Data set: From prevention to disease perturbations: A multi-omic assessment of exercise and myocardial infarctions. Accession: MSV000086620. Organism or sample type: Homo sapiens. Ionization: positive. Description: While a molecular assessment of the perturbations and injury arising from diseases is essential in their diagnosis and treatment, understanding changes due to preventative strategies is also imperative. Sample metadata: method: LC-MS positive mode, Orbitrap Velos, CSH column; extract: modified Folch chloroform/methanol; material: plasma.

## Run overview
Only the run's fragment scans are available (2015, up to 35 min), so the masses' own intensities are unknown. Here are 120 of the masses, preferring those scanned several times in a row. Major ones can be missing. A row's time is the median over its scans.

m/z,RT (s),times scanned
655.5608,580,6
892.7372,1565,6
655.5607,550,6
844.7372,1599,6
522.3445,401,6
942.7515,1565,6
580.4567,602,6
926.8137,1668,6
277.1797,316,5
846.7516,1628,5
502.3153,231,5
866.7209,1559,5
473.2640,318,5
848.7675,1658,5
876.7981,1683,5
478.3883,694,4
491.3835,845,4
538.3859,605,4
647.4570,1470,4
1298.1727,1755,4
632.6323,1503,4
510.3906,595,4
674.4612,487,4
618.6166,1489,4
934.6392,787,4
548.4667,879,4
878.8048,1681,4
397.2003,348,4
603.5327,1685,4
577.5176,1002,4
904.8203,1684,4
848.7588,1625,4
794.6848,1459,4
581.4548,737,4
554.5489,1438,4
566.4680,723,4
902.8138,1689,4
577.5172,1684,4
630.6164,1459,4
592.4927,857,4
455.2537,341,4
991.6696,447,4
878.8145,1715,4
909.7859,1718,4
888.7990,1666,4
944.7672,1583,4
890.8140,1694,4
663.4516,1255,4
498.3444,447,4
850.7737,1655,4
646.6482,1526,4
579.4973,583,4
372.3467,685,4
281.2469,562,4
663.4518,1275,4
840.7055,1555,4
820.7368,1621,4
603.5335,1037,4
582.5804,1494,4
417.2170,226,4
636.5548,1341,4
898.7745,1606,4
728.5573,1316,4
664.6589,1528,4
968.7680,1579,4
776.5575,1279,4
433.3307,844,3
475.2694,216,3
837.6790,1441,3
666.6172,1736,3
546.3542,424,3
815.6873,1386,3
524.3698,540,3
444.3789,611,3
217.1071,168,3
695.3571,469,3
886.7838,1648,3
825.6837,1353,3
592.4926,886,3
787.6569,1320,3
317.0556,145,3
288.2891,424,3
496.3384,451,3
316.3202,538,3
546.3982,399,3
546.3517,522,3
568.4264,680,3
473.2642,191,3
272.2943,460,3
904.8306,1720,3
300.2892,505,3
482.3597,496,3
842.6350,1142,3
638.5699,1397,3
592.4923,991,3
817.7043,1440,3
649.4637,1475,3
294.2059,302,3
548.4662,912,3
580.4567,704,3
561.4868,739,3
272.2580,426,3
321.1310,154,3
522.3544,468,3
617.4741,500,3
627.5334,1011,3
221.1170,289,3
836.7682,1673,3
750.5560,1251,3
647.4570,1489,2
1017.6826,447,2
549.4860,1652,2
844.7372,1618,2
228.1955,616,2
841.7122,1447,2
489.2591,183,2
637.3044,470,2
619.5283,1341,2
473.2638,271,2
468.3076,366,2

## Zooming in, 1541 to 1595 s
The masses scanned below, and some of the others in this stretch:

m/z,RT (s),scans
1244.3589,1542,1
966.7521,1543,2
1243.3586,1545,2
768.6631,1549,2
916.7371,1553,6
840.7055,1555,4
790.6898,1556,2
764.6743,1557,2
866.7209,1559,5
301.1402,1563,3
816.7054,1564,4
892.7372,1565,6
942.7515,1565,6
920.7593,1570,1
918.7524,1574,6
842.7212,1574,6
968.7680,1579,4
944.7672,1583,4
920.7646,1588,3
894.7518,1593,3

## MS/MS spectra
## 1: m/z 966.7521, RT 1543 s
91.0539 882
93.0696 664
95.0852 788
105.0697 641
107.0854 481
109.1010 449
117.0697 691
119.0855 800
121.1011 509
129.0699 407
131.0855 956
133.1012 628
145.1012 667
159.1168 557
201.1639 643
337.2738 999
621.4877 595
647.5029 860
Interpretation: triacylglycerol; TG 60:13; C63H96O6; [M+NH4]+. Only the total of carbons and double bonds is known.
Assigned peaks:
- 91.0539 = C7H7+
- 93.0696 = C7H9+
- 95.0852 = C7H11+
- 105.0697 = C8H9+
- 107.0854 = C8H11+
- 109.1010 = C8H13+
- 117.0697 = C9H9+
- 119.0855 = C9H11+
- 121.1011 = C9H13+
- 129.0699 = C10H9+
- 131.0855 = C10H11+
- 133.1012 = C10H13+
- 145.1012 = C11H13+
- 159.1168 = C12H15+
- 201.1639 = C15H21+
- 337.2738 = C21H37O3+
- 621.4877 = C41H65O4+
- 647.5029 = C43H67O4+

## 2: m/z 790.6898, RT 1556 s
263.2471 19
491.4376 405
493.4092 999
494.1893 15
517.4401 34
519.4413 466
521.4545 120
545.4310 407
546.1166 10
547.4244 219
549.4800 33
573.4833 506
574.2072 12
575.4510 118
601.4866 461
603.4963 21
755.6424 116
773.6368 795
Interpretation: Ion formula C49H92NO6+; adduct and structure open. A better scan would help confirm this.

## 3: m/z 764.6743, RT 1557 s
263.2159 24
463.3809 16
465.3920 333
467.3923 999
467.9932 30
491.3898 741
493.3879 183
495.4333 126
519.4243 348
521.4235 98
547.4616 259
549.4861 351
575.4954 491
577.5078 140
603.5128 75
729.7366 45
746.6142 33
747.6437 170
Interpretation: Ion formula C47H90NO6+; adduct and structure open.

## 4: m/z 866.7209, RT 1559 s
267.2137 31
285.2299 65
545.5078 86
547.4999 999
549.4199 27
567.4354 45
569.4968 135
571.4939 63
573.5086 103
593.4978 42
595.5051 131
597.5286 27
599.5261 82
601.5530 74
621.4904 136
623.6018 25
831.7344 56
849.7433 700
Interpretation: Ion formula C55H96NO6+; adduct and structure open.

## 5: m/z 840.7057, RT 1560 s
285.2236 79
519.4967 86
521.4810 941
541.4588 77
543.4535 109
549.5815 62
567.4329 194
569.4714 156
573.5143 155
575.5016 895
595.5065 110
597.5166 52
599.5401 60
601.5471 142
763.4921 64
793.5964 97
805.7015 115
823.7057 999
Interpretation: Ion formula probably C53H94NO6+. Confidence 0.80.
Assigned peaks:
- 541.4588 = C36H61O3+
- 575.5016 = C37H67O4+
- 595.5065 = C40H67O3+
- 599.5401 = C40H71O3+
- 823.7057 = C53H93NO5+•

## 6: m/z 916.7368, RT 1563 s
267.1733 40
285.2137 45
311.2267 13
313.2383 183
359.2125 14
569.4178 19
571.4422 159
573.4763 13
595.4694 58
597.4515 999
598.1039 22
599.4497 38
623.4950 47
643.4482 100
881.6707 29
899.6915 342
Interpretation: C59H98NO6+; most likely C59H94O6 as [M+NH4]+. No structure assigned. Confidence 0.99.
Assigned peaks:
- 313.2383 = C18H33O4+
- 595.4694 = C39H63O4+
- 597.4515 = C38H61O5+

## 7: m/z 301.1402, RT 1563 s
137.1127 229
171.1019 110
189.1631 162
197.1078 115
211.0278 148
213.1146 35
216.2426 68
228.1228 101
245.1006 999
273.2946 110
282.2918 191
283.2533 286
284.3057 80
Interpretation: Ion formula probably C16H22NaO4+. A better scan would help confirm this.

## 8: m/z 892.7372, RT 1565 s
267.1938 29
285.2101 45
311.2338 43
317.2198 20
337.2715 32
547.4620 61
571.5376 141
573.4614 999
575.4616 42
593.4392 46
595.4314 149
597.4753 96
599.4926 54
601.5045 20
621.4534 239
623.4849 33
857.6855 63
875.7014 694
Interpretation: Ion formula probably C57H98NO6+.

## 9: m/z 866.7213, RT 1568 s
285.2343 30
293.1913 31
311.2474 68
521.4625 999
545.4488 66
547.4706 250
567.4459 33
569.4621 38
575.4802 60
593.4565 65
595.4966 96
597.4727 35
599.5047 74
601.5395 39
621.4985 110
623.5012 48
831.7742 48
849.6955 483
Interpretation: Ion formula C55H96NO6+; adduct and structure open.

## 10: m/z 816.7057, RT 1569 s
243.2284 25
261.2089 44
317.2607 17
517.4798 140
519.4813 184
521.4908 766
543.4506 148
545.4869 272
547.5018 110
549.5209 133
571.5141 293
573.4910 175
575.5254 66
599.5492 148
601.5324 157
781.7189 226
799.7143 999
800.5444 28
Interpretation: Ion formula C51H94NO6+; adduct and structure open.

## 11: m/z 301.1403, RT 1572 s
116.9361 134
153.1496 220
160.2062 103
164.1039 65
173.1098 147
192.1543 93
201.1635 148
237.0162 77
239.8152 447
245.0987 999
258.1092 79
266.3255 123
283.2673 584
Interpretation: Ion formula probably C16H22NaO4+. A better scan would help confirm this.

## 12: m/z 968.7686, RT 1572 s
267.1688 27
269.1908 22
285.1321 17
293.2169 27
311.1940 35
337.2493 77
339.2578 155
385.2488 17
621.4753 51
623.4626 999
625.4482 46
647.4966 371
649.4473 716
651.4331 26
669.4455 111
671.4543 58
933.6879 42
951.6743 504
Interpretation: Ion formula C63H102NO6+; adduct and structure open.

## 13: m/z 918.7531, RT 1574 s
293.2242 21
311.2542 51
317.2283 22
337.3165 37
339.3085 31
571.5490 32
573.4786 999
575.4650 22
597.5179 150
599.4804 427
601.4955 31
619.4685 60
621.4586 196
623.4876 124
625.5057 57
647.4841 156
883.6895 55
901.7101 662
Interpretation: Ion formula probably C59H100NO6+.

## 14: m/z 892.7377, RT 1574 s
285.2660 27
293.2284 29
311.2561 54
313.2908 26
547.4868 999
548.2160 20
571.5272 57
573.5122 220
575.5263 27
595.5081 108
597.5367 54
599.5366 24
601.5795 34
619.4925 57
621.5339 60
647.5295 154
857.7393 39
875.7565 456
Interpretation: Ion formula C57H98NO6+; adduct and structure open. A better scan would help confirm this. Confidence 0.96.
Assigned peaks:
- 547.4868 = C39H63O+
- 571.5272 = C35H71O5+
- 573.5122 = C37H67NO3+•
- 595.5081 = C40H67O3+
- 597.5367 = C44H69+
- 619.4925 = C38H67O6+
- 647.5295 = C43H69NO3+•

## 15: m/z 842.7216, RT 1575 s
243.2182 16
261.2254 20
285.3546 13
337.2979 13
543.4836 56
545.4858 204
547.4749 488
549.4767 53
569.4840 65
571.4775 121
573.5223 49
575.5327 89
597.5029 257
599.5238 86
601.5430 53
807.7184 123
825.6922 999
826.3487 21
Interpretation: Ion formula C53H96NO6+; adduct and structure open. A better scan would help confirm this.

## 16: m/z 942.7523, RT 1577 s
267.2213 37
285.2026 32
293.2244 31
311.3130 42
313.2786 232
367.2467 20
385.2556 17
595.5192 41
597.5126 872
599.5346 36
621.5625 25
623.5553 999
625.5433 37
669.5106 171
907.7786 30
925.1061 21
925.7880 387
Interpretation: Ion formula probably C61H100NO6+. A better scan would help confirm this. Confidence 0.84.
Assigned peaks:
- 597.5126 = C39H67NO3+•
- 623.5553 = C46H71+

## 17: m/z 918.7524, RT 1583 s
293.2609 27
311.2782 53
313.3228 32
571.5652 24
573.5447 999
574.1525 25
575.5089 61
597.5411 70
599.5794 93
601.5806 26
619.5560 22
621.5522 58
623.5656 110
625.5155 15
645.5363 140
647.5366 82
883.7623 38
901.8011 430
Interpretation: Ion formula probably C59H100NO6+.
Assigned peaks:
- 573.5447 = C35H73O5+
- 597.5411 = C44H69+
- 623.5656 = C42H73NO2+•
- 647.5366 = C44H71O3+

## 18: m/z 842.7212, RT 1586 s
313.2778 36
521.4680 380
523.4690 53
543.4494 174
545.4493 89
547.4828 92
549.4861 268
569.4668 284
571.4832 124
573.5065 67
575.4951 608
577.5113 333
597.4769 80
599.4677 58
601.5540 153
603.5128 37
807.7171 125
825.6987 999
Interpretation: Ion formula C53H96NO6+; adduct and structure open. Confidence 0.97.
Assigned peaks:
- 549.4861 = C35H65O4+
- 573.5065 = C34H69O6+
- 599.4677 = C38H63O5+
- 601.5540 = C40H73O3+
- 825.6987 = C53H93O6+ (NH3 lost)

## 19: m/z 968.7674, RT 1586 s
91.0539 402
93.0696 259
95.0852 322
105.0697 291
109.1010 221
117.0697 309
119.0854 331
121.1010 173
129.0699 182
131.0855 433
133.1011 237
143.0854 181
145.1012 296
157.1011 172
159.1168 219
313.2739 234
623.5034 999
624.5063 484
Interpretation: Level 3: TG 60:12 | C63H98O6 | [M+NH4]+.
Assigned peaks:
- 91.0539 = C7H7+
- 93.0696 = C7H9+
- 95.0852 = C7H11+
- 105.0697 = C8H9+
- 109.1010 = C8H13+
- 117.0697 = C9H9+
- 119.0854 = C9H11+
- 121.1010 = C9H13+
- 129.0699 = C10H9+
- 131.0855 = C10H11+
- 133.1011 = C10H13+
- 143.0854 = C11H11+
- 145.1012 = C11H13+
- 157.1011 = C12H13+
- 159.1168 = C12H15+
- 313.2739 = C19H37O3+
- 623.5034 = C41H67O4+

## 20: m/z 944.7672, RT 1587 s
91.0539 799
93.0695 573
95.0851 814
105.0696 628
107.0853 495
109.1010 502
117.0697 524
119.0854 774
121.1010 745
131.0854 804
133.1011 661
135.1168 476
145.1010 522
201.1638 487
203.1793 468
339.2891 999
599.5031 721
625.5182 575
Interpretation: triacylglycerol; TG 58:10; C61H98O6; [M+NH4]+.
Assigned peaks:
- 91.0539 = C7H7+
- 93.0695 = C7H9+
- 95.0851 = C7H11+
- 105.0696 = C8H9+
- 107.0853 = C8H11+
- 109.1010 = C8H13+
- 117.0697 = C9H9+
- 119.0854 = C9H11+
- 121.1010 = C9H13+
- 131.0854 = C10H11+
- 133.1011 = C10H13+
- 135.1168 = C10H15+
- 145.1010 = C11H13+
- 201.1638 = C15H21+
- 203.1793 = C15H23+
- 339.2891 = C21H39O3+
- 599.5031 = C39H67O4+
- 625.5182 = C41H69O4+

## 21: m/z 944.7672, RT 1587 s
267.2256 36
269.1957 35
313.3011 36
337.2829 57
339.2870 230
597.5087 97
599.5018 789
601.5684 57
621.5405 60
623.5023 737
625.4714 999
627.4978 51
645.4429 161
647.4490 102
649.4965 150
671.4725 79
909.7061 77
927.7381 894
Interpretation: Ion formula C61H102NO6+; adduct and structure open. Confidence 0.92.
Assigned peaks:
- 597.5087 = C36H69O6+
- 599.5018 = C39H67O4+
- 601.5684 = C44H73+
- 621.5405 = C46H69+
- 623.5023 = C41H67O4+
- 625.4714 = C39H63NO5+•
- 627.4978 = C40H67O5+

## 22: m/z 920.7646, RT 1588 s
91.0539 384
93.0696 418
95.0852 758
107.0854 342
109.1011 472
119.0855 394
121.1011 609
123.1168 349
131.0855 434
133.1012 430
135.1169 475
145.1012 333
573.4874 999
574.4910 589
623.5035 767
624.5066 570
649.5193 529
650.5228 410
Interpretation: triacylglycerol; TG 56:8; C59H98O6; [M+NH4]+.
Assigned peaks:
- 91.0539 = C7H7+
- 93.0696 = C7H9+
- 95.0852 = C7H11+
- 107.0854 = C8H11+
- 109.1011 = C8H13+
- 119.0855 = C9H11+
- 121.1011 = C9H13+
- 123.1168 = C9H15+
- 131.0855 = C10H11+
- 133.1012 = C10H13+
- 135.1169 = C10H15+
- 145.1012 = C11H13+
- 573.4874 = C37H65O4+
- 623.5035 = C41H67O4+
- 649.5193 = C43H69O4+

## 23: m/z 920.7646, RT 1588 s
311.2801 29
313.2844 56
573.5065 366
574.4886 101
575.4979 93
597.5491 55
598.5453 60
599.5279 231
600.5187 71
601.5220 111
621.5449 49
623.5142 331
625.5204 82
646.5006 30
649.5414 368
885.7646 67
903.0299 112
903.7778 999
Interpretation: Ion formula probably C59H102NO6+. A better scan would help confirm this. Confidence 0.74.
Assigned peaks:
- 573.5065 = C34H69O6+
- 599.5279 = C39H69NO3+•
- 600.5187 = C35H70NO6+
- 601.5220 = C42H67NO+•
- 621.5449 = C39H73O5+
- 623.5142 = C37H69NO6+•
- 649.5414 = C40H73O6+

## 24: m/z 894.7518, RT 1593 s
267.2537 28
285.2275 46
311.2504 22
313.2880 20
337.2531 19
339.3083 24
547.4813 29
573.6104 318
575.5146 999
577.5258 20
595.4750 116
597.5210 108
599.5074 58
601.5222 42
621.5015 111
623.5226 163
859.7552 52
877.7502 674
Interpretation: Ion formula C57H100NO6+; adduct and structure open.

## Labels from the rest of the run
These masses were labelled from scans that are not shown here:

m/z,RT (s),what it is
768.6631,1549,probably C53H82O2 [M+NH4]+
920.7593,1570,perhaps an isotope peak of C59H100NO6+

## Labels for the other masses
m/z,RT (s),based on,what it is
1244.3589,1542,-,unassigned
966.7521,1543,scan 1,"TG 60:13, C63H96O6 [M+NH4]+"
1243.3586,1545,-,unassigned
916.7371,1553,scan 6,probably C59H94O6 [M+NH4]+
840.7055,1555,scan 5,tentatively C53H94NO6+
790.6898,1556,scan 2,probably C49H92NO6+
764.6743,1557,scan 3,probably C47H90NO6+
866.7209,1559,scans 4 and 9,probably C55H96NO6+
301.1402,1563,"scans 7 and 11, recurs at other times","tentatively C16H22NaO4+ (perhaps background, or a peak's tail)"
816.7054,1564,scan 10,probably C51H94NO6+
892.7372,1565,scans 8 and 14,tentatively C57H98NO6+
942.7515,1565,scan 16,tentatively C61H100NO6+
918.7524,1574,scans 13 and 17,tentatively C59H100NO6+
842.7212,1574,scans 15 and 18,probably C53H96NO6+
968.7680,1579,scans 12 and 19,"TG 60:12, C63H98O6 [M+NH4]+"
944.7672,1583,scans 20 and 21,"TG 58:10, C61H98O6 [M+NH4]+"
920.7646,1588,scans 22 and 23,"TG 56:8, C59H98O6 [M+NH4]+"
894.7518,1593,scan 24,probably C57H100NO6+